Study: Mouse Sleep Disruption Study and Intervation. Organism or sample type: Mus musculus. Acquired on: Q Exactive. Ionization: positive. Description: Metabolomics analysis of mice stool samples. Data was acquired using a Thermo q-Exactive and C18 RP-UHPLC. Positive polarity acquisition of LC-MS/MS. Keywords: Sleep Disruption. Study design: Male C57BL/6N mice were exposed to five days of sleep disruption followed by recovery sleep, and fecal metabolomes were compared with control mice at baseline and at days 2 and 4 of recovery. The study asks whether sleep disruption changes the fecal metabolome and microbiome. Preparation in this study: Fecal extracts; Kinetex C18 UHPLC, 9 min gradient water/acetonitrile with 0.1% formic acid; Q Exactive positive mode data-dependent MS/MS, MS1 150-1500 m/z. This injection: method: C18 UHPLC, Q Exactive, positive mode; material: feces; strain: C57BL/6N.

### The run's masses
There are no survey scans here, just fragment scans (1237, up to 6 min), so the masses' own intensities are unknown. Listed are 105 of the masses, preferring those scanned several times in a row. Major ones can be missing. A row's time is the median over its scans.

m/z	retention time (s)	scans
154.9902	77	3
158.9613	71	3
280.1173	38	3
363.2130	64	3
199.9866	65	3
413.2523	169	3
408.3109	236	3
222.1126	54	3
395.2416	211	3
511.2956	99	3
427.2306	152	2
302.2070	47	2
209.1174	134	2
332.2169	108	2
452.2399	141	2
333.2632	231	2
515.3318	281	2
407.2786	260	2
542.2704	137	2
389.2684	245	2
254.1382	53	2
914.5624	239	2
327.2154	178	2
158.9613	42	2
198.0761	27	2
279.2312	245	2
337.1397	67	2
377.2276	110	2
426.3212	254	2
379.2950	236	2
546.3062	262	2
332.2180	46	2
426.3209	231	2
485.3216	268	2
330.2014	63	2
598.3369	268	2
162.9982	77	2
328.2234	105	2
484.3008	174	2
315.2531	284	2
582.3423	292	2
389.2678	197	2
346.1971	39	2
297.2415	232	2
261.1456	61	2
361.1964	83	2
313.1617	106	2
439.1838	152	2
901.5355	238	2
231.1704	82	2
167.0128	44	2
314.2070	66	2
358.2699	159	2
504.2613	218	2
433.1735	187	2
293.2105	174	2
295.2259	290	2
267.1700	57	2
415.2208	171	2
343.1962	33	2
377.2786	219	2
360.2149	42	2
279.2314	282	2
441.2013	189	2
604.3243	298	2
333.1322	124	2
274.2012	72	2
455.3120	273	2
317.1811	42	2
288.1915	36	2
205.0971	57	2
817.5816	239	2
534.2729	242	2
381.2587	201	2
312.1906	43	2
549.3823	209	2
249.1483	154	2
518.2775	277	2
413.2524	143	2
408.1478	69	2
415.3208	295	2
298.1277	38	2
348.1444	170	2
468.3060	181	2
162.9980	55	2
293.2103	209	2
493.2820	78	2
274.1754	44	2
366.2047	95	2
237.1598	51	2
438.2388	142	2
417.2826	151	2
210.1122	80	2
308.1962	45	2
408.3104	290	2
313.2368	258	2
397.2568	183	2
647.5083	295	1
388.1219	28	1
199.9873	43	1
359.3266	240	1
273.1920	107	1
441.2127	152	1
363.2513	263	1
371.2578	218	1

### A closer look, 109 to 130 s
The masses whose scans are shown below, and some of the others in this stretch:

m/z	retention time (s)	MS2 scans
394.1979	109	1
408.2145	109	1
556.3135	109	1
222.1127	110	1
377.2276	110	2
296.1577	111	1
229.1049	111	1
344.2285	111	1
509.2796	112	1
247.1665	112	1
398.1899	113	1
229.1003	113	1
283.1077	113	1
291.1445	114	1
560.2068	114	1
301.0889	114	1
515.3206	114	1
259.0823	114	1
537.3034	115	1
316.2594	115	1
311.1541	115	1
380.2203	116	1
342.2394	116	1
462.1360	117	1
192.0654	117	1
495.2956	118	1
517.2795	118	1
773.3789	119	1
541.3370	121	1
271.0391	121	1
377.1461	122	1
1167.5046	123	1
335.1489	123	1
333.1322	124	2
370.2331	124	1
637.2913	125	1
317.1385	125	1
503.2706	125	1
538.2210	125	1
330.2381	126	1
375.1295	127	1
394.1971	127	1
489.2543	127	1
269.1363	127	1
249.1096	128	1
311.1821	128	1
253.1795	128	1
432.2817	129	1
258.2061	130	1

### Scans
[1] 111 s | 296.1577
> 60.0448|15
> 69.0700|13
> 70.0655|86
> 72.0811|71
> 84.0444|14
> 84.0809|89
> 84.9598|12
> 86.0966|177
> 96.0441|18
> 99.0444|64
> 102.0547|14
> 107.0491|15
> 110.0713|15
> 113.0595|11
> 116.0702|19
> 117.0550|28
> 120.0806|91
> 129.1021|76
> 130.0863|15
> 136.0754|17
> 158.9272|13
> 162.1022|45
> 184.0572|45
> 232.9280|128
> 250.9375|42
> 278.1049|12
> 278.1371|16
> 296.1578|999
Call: Ion formula probably C12H23N3NaO4+. Another ion of the same compound would help confirm this.
Annotated peaks: 60.0448 = C2H6NO+; 69.0700 = C5H9+; 70.0655 = C4H8N+; 72.0811 = C4H10N+; 84.0444 = C4H6NO+; 84.0809 = C5H10N+; 86.0966 = C5H12N+; 96.0441 = C5H6NO+; 99.0444 = C5H7O2+ (loss of C7H16N3NaO2); 102.0547 = C4H8NO2+ (loss of C8H15N2NaO2); 107.0491 = C7H7O+; 110.0713 = C5H8N3+ (loss of C7H15NaO4); 113.0595 = C6H9O2+ (loss of C6H14N3NaO2); 116.0702 = C5H10NO2+ (loss of C7H13N2NaO2); 117.0550 = C5H9O3+ (loss of C7H14N3NaO); 120.0806 = C8H10N+; 129.1021 = C6H13N2O+ (loss of C6H10NNaO3); 130.0863 = C6H12NO2+ (loss of C6H11N2NaO2); 136.0754 = C8H10NO+; 162.1022 = C9H12N3+; 184.0572 = C6H11NNaO4+ (loss of C6H12N2); 296.1578 = C12H23N3NaO4+ (precursor)

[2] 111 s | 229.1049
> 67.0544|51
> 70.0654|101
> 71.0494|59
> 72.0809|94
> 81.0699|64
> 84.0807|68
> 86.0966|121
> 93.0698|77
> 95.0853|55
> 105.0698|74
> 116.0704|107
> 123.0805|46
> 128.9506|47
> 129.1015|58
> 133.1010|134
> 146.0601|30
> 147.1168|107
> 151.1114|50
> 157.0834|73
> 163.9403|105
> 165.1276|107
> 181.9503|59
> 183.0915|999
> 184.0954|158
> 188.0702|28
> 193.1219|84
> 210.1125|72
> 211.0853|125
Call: Small ions: 105.0698 C8H9+, 95.0853 C7H11+, 93.0698 C7H9+, 86.0966 C5H12N+, 84.0807 C5H10N+, 72.0809 C4H10N+, 71.0494 C4H7O+, 70.0654 C4H8N+, 67.0544 C5H7+. No formula scored well. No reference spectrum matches.

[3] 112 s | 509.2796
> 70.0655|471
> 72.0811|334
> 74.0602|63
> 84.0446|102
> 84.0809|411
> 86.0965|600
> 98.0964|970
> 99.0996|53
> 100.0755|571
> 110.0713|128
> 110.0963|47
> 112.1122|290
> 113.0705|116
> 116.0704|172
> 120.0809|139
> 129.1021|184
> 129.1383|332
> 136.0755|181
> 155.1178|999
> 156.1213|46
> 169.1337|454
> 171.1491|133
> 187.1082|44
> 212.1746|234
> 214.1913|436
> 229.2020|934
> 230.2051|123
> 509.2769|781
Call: Small ions: 169.1337 C9H17N2O+, 129.1383 C7H17N2+, 120.0809 C8H10N+, 116.0704 C5H10NO2+, 113.0705 C5H9N2O+, 112.1122 C7H14N+, 98.0964 C6H12N+, 86.0965 C5H12N+, 84.0809 C5H10N+, 84.0446 C4H6NO+, 74.0602 C3H8NO+, 72.0811 C4H10N+, 70.0655 C4H8N+. Commonly read as 86.0965 (leucine or isoleucine immonium), 84.0809 (lysine or pipecolate immonium), 70.0655 (proline immonium), though other structures fit. No formula scored well. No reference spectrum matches.

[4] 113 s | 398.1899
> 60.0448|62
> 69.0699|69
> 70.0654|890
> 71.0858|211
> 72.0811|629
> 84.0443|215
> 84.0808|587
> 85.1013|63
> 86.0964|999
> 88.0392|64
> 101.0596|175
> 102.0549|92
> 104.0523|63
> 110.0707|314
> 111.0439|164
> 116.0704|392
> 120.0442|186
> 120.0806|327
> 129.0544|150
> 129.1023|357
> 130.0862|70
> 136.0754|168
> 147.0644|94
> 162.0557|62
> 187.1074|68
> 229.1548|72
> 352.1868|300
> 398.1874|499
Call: Ion formula probably C18H28N3O7+.
Annotated peaks: 60.0448 = C2H6NO+; 69.0699 = C5H9+; 70.0654 = C4H8N+; 71.0858 = C5H11+; 72.0811 = C4H10N+; 84.0443 = C4H6NO+; 84.0808 = C5H10N+; 85.1013 = C6H13+; 86.0964 = C5H12N+; 88.0392 = C3H6NO2+; 101.0596 = C5H9O2+; 102.0549 = C4H8NO2+; 110.0707 = C5H8N3+; 111.0439 = C6H7O2+; 116.0704 = C5H10NO2+; 120.0442 = C7H6NO+; 120.0806 = C8H10N+; 129.0544 = C6H9O3+; 129.1023 = C6H13N2O+; 130.0862 = C6H12NO2+; 136.0754 = C8H10NO+; 147.0644 = C6H11O4+; 162.0557 = C9H8NO2+; 187.1074 = C8H15N2O3+; 229.1548 = C11H21N2O3+ (loss of C7H7NO4); 352.1868 = C17H26N3O5+ (loss of CH2O2); 398.1874 = C18H28N3O7+ (precursor)

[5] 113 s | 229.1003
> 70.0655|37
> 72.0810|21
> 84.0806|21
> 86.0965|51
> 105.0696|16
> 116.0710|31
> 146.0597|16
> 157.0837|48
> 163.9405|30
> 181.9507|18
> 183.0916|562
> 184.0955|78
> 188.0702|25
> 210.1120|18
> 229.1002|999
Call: Small ions: 116.0710 C5H10NO2+, 86.0965 C5H12N+, 70.0655 C4H8N+. No formula scored well. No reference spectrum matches.

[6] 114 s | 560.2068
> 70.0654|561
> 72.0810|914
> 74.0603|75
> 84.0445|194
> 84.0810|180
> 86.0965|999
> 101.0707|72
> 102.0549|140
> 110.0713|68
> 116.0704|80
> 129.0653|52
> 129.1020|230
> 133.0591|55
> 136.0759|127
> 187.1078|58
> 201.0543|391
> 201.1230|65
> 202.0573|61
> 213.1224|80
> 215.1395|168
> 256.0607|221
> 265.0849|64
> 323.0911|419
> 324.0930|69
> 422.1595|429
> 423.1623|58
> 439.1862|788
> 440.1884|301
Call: Small ions: 136.0759 C8H10NO+, 129.0653 C5H9N2O2+, 116.0704 C5H10NO2+, 102.0549 C4H8NO2+, 101.0707 C4H9N2O+, 86.0965 C5H12N+, 84.0810 C5H10N+, 84.0445 C4H6NO+, 74.0603 C3H8NO+, 72.0810 C4H10N+, 70.0654 C4H8N+. Commonly read as 86.0965 (leucine or isoleucine immonium), 84.0810 (lysine or pipecolate immonium), 84.0445 (glutamate or glutamine fragment), though other structures fit. No formula scored well. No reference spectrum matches.

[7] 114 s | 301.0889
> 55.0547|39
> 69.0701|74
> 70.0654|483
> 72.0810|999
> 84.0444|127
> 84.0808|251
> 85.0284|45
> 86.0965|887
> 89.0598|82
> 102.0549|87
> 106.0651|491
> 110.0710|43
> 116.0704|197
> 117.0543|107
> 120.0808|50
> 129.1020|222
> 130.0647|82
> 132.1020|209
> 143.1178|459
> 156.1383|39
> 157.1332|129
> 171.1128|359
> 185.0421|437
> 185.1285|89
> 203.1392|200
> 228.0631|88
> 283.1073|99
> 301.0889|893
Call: Small ions: 120.0808 C8H10N+, 117.0543 C5H9O3+, 116.0704 C5H10NO2+, 106.0651 C7H8N+, 102.0549 C4H8NO2+, 89.0598 C4H9O2+, 86.0965 C5H12N+, 84.0808 C5H10N+, 84.0444 C4H6NO+, 72.0810 C4H10N+, 70.0654 C4H8N+, 69.0701 C5H9+. Commonly read as 86.0965 (leucine or isoleucine immonium), 84.0808 (lysine or pipecolate immonium), 70.0654 (proline immonium), though other structures fit. No formula scored well. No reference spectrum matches.

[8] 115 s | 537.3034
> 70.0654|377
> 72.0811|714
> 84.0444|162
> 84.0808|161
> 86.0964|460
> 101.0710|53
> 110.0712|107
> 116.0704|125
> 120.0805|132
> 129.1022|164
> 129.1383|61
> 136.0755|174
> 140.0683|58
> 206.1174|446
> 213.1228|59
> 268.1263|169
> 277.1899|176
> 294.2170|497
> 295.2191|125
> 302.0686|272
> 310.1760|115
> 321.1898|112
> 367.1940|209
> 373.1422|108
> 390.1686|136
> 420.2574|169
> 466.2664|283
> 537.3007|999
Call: Small ions: 129.1383 C7H17N2+, 120.0805 C8H10N+, 116.0704 C5H10NO2+, 101.0710 C4H9N2O+, 86.0964 C5H12N+, 84.0808 C5H10N+, 84.0444 C4H6NO+, 72.0811 C4H10N+, 70.0654 C4H8N+. Commonly read as 120.0805 (phenylalanine immonium), 86.0964 (leucine or isoleucine immonium), 84.0808 (lysine or pipecolate immonium), though other structures fit. No formula scored well. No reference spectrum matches.

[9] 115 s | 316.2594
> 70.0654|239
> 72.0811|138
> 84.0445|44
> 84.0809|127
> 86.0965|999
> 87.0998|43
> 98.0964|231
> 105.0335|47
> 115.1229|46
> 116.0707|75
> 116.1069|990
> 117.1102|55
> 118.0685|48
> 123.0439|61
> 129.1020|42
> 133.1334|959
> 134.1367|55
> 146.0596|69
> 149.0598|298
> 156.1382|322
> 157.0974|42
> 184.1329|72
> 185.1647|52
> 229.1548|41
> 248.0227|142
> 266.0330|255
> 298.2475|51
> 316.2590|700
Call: Likely formula C16H33N3O3 ([M+H]+, ion C16H34N3O3+). This scan alone may not settle the call.
Annotated peaks: 70.0654 = C4H8N+; 72.0811 = C4H10N+; 84.0445 = C4H6NO+; 84.0809 = C5H10N+; 86.0965 = C5H12N+; 98.0964 = C6H12N+; 105.0335 = C7H5O+; 115.1229 = C6H15N2+; 116.0707 = C5H10NO2+; 116.1069 = C6H14NO+; 123.0439 = C7H7O2+; 129.1020 = C6H13N2O+ (loss of C10H21NO2); 133.1334 = C6H17N2O+ (loss of C10H17NO2); 146.0596 = C9H8NO+; 149.0598 = C9H9O2+; 156.1382 = C9H18NO+ (loss of C7H16N2O2); 157.0974 = C7H13N2O2+ (loss of C9H21NO); 184.1329 = C10H18NO2+ (loss of C6H16N2O); 185.1647 = C10H21N2O+ (loss of C6H13NO2); 229.1548 = C11H21N2O3+ (loss of C5H13N); 298.2475 = C16H32N3O2+ (loss of H2O); 316.2590 = C16H34N3O3+ (precursor)

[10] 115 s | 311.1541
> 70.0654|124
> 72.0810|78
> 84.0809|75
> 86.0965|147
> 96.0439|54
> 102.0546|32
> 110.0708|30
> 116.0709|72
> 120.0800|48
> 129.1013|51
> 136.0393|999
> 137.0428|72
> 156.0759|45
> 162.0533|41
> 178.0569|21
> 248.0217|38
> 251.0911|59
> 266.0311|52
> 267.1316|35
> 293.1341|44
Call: Small ions: 116.0709 C5H10NO2+, 86.0965 C5H12N+, 84.0809 C5H10N+, 72.0810 C4H10N+, 70.0654 C4H8N+. No formula scored well. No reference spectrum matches.

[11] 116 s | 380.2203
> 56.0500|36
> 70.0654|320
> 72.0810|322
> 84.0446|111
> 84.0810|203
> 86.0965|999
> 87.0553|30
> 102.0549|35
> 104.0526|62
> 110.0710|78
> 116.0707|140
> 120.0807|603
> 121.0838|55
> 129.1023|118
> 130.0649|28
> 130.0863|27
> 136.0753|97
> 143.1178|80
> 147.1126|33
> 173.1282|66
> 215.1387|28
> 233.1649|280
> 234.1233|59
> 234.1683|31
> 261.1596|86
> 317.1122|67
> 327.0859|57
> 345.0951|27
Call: Likely formula C19H29N3O5 ([M+H]+, ion C19H30N3O5+).
Annotated peaks: 70.0654 = C4H8N+; 72.0810 = C4H10N+; 84.0446 = C4H6NO+; 84.0810 = C5H10N+; 86.0965 = C5H12N+; 110.0710 = C5H8N3+; 116.0707 = C5H10NO2+; 120.0807 = C8H10N+; 129.1023 = C6H13N2O+; 136.0753 = C8H10NO+; 143.1178 = C7H15N2O+; 173.1282 = C8H17N2O2+; 233.1649 = C14H21N2O+ (loss of C5H9NO4); 234.1233 = C12H16N3O2+ (loss of C7H14O3); 261.1596 = C15H21N2O2+ (loss of C4H9NO3)
Possible structures for C19H29N3O5 [M+H]+ (probability): 11% Ile-Phe-Thr, CCC(C)C(N)C(=O)NC(Cc1ccccc1)C(=O)NC(C(=O)O)C(C)O; 10% Leu-Phe-Thr, CC(C)CC(N)C(=O)NC(Cc1ccccc1)C(=O)NC(C(=O)O)C(C)O; 79% something else

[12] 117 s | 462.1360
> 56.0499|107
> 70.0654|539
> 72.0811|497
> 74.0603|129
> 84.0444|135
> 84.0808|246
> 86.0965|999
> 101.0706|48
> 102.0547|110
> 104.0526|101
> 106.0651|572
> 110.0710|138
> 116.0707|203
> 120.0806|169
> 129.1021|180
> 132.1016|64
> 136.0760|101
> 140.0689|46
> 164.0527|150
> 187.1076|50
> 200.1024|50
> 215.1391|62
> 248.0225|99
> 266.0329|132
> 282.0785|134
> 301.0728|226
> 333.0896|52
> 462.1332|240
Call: Small ions: 136.0760 C8H10NO+, 120.0806 C8H10N+, 116.0707 C5H10NO2+, 110.0710 C5H8N3+, 106.0651 C7H8N+, 102.0547 C4H8NO2+, 86.0965 C5H12N+, 84.0808 C5H10N+, 84.0444 C4H6NO+, 74.0603 C3H8NO+, 72.0811 C4H10N+, 70.0654 C4H8N+, 56.0499 C3H6N+. Commonly read as 120.0806 (phenylalanine immonium), 86.0965 (leucine or isoleucine immonium), 84.0808 (lysine or pipecolate immonium), though other structures fit. Ranked ion formulas (unconfirmed): C18H28N3O7S2+, score 0.15. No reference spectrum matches.

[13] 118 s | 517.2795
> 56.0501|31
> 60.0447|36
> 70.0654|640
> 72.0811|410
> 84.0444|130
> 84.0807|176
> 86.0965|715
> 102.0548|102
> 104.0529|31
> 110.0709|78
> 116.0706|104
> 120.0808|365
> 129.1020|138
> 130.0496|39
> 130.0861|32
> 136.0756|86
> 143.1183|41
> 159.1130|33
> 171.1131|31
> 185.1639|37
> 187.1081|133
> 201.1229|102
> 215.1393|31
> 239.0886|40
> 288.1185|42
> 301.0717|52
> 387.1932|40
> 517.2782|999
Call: Small ions: 143.1183 C7H15N2O+, 130.0496 C5H8NO3+, 120.0808 C8H10N+, 116.0706 C5H10NO2+, 110.0709 C5H8N3+, 102.0548 C4H8NO2+, 86.0965 C5H12N+, 84.0807 C5H10N+, 84.0444 C4H6NO+, 72.0811 C4H10N+, 70.0654 C4H8N+, 60.0447 C2H6NO+. Commonly read as 120.0808 (phenylalanine immonium), 86.0965 (leucine or isoleucine immonium), 84.0807 (lysine or pipecolate immonium), though other structures fit. No formula scored well. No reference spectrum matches.

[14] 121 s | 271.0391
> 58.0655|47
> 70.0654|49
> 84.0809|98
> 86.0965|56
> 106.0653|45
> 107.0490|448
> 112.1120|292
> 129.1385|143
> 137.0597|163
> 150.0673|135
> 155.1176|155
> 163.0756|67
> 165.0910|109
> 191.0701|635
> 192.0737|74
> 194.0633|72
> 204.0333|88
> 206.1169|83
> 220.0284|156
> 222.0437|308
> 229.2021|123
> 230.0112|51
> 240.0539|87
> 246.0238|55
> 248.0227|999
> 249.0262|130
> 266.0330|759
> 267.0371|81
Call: No formula scored well. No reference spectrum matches.

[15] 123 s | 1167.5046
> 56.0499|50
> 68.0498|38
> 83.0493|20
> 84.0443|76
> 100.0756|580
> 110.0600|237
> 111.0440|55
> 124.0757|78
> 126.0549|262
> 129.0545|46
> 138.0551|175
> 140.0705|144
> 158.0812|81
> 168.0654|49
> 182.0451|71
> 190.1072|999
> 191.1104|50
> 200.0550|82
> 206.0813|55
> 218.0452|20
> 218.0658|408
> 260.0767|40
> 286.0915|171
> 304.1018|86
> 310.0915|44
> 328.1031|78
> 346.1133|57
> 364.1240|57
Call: Small ions: 138.0551 C7H8NO2+, 84.0443 C4H6NO+, 56.0499 C3H6N+. No formula scored well. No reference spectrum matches.

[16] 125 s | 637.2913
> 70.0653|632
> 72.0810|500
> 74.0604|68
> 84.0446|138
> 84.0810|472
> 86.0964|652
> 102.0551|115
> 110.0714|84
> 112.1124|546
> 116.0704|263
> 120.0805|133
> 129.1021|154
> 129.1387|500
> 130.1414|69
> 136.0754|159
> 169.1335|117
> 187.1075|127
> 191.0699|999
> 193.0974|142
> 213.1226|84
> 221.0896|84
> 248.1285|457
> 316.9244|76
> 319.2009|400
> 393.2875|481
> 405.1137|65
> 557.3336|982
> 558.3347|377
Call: Neutral losses: SO3 to 557.3336. Small ions: 129.1387 C7H17N2+, 120.0805 C8H10N+, 116.0704 C5H10NO2+, 112.1124 C7H14N+, 102.0551 C4H8NO2+, 86.0964 C5H12N+, 84.0810 C5H10N+, 84.0446 C4H6NO+, 74.0604 C3H8NO+, 72.0810 C4H10N+, 70.0653 C4H8N+. Commonly read as 86.0964 (leucine or isoleucine immonium), 84.0810 (lysine or pipecolate immonium), 70.0653 (proline immonium), though other structures fit. No formula scored well. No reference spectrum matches.

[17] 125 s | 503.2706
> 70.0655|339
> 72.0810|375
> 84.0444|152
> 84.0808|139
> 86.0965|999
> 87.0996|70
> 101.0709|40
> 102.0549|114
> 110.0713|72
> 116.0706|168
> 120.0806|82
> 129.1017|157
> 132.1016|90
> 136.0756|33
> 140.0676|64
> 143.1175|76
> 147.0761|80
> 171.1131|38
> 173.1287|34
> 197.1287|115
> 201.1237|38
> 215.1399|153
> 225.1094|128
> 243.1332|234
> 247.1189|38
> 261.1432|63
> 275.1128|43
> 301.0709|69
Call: Likely formula C22H38N4O9 ([M+H]+, ion C22H39N4O9+).
Annotated peaks: 70.0655 = C4H8N+; 72.0810 = C4H10N+; 84.0444 = C4H6NO+; 84.0808 = C5H10N+; 86.0965 = C5H12N+; 101.0709 = C4H9N2O+; 102.0549 = C4H8NO2+; 110.0713 = C5H8N3+; 116.0706 = C5H10NO2+; 120.0806 = C8H10N+; 129.1017 = C6H13N2O+; 132.1016 = C6H14NO2+; 143.1175 = C7H15N2O+; 147.0761 = C5H11N2O3+; 197.1287 = C10H17N2O2+; 215.1399 = C10H19N2O3+; 225.1094 = C10H15N3O3+•; 243.1332 = C11H19N2O4+; 261.1432 = C11H21N2O5+
Possible structures for C22H38N4O9 [M+H]+ (probability): 13% CC(C)CC(N)C(=O)NC(CCC(=O)O)C(=O)NC(CCC(=O)O)C(=O)NC(CC(C)C)C(=O)O; 87% something else

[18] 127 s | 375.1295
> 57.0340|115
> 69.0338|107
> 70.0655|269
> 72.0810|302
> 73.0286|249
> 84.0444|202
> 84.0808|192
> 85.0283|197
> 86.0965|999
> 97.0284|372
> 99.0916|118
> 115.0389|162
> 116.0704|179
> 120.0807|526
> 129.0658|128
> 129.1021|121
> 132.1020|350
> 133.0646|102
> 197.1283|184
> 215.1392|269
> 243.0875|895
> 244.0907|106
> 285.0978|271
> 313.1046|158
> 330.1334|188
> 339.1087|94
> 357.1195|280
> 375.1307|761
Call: Ion formula probably C17H19N4O6+.
Annotated peaks: 57.0340 = C3H5O+; 69.0338 = C4H5O+; 70.0655 = C4H8N+; 72.0810 = C4H10N+; 73.0286 = C3H5O2+; 84.0444 = C4H6NO+; 84.0808 = C5H10N+; 85.0283 = C4H5O2+; 86.0965 = C5H12N+; 97.0284 = C5H5O2+; 99.0916 = C5H11N2+; 115.0389 = C5H7O3+; 116.0704 = C5H10NO2+; 120.0807 = C8H10N+; 129.0658 = C5H9N2O2+; 129.1021 = C6H13N2O+; 133.0646 = C9H9O+; 243.0875 = C12H11N4O2+ (loss of C5H8O4); 285.0978 = C14H13N4O3+ (loss of C3H6O3); 313.1046 = C16H15N3O4+•; 330.1334 = C16H18N4O4+•; 339.1087 = C17H15N4O4+ (loss of 2 H2O); 357.1195 = C17H17N4O5+ (loss of H2O); 375.1307 = C17H19N4O6+ (precursor)
Possible structures for C17H18N4O6 [M+H]+ (probability): 26% Vitamin B2 aldehyde, Cc1cc2nc3c(=O)[nH]c(=O)nc-3n(CC(O)C(O)C(O)C=O)c2cc1C; 4% Cc1cc2nc3c(=O)[nH]c(=O)nc-3n(CC3OC(O)C(O)C3O)c2cc1C; 70% something else

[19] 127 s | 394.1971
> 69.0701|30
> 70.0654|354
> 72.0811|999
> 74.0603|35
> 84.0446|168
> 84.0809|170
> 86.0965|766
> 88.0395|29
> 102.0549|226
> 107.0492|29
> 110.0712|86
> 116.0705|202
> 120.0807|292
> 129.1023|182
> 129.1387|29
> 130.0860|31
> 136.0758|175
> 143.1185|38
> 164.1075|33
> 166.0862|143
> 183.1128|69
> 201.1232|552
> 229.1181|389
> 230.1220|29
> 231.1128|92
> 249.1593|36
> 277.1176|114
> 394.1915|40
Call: Tentatively Val-Glu-Phe, CC(C)C(N)C(=O)NC(CCC(=O)O)C(=O)NC(Cc1ccccc1)C(=O)O or a related isomer (C19H27N3O6, [M+H]+). Class: Carboxylic acids and derivatives.
Annotated peaks: 70.0654 = C4H8N+; 72.0811 = C4H10N+; 84.0446 = C4H6NO+; 84.0809 = C5H10N+; 86.0965 = C5H12N+; 102.0549 = C4H8NO2+; 110.0712 = C5H8N3+; 116.0705 = C5H10NO2+; 120.0807 = C8H10N+; 129.1023 = C6H13N2O+; 136.0758 = C8H10NO+; 166.0862 = C9H12NO2+; 183.1128 = C9H15N2O2+; 201.1232 = C9H17N2O3+ (loss of C10H11NO3); 229.1181 = C10H17N2O4+ (loss of C9H11NO2); 231.1128 = C13H15N2O2+ (loss of C6H13NO4); 277.1176 = C14H17N2O4+ (loss of C5H11NO2)

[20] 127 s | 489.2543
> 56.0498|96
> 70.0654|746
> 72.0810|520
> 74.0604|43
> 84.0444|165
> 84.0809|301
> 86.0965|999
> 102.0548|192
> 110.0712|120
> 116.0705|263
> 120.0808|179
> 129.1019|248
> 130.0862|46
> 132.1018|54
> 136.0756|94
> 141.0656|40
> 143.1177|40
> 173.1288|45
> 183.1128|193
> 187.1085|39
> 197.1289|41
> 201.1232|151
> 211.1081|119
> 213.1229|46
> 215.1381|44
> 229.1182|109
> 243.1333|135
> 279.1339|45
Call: Likely formula C21H36N4O9 ([M+H]+, ion C21H37N4O9+). Class: Polypeptides.
Annotated peaks: 56.0498 = C3H6N+; 70.0654 = C4H8N+; 72.0810 = C4H10N+; 74.0604 = C3H8NO+; 84.0444 = C4H6NO+; 84.0809 = C5H10N+; 86.0965 = C5H12N+; 102.0548 = C4H8NO2+; 110.0712 = C5H8N3+; 116.0705 = C5H10NO2+; 120.0808 = C8H10N+; 129.1019 = C6H13N2O+; 130.0862 = C6H12NO2+; 132.1018 = C6H14NO2+; 136.0756 = C8H10NO+; 173.1288 = C8H17N2O2+; 183.1128 = C9H15N2O2+; 197.1289 = C10H17N2O2+; 201.1232 = C9H17N2O3+; 211.1081 = C10H15N2O3+; 213.1229 = C10H17N2O3+; 215.1381 = C10H19N2O3+; 229.1182 = C10H17N2O4+; 243.1333 = C11H19N2O4+; 279.1339 = C14H19N2O4+

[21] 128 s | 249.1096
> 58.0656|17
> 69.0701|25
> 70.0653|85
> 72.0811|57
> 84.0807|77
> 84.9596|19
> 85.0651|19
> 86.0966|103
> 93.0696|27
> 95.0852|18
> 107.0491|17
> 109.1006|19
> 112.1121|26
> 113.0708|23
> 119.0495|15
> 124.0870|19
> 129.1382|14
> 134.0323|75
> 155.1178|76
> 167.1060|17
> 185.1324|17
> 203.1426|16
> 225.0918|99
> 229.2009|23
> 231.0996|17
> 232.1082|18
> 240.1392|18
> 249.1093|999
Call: Neutral losses: H2O to 231.0996. Small ions: 129.1382 C7H17N2+, 113.0708 C5H9N2O+, 112.1121 C7H14N+, 109.1006 C8H13+, 95.0852 C7H11+, 93.0696 C7H9+, 86.0966 C5H12N+, 85.0651 C5H9O+, 84.0807 C5H10N+, 72.0811 C4H10N+, 70.0653 C4H8N+, 69.0701 C5H9+, 58.0656 C3H8N+. Commonly read as 86.0966 (leucine or isoleucine immonium), 84.0807 (lysine or pipecolate immonium), 70.0653 (proline immonium), though other structures fit. No formula scored well. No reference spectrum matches.

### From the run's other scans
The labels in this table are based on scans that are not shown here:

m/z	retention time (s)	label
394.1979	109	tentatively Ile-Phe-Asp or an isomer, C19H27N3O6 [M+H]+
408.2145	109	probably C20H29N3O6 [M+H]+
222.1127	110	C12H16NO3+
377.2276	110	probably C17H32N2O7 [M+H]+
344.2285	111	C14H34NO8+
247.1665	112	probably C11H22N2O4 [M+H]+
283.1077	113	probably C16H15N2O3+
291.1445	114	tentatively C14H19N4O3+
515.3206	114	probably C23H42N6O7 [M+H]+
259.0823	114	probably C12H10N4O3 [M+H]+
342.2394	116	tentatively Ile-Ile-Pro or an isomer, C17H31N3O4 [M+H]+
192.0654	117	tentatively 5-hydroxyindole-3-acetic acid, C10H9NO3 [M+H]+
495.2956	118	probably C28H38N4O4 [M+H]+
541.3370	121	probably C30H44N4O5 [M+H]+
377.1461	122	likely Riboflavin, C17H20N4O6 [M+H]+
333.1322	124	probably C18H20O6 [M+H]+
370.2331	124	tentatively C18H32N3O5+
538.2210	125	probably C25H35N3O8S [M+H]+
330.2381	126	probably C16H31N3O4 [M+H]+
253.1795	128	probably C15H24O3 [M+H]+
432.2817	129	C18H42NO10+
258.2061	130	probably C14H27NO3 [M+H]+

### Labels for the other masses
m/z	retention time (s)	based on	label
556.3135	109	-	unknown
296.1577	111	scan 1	tentatively C12H23N3NaO4+
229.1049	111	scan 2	unknown
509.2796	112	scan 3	unknown
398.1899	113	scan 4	tentatively C18H28N3O7+
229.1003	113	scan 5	unknown
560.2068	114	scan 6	unknown
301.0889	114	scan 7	unknown
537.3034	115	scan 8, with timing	probably [M+Na]+ of the molecule that gives 515.3206 (C23H42N6O7)
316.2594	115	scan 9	probably C16H33N3O3 [M+H]+
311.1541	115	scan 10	unknown
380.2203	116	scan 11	probably C19H29N3O5 [M+H]+
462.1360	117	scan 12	unknown
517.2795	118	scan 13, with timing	probably [M+Na]+ of the molecule that gives 495.2956 (C28H38N4O4)
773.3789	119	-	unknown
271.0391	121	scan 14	unknown
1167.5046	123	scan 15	unknown
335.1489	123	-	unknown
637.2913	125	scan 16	unknown
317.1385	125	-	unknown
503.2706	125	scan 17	probably C22H38N4O9 [M+H]+
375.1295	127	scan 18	tentatively C17H19N4O6+
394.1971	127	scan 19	tentatively Val-Glu-Phe or an isomer, C19H27N3O6 [M+H]+
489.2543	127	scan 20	probably C21H36N4O9 [M+H]+
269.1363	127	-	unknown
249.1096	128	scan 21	unknown
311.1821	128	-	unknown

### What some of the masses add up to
- At 114 s, 2 masses probably come from one molecule, C23H42N6O7: 515.3206 [M+H]+ and 537.3034 [M+Na]+.
- At 118 s, 2 masses probably come from one molecule, C28H38N4O4: 495.2956 [M+H]+ and 517.2795 [M+Na]+.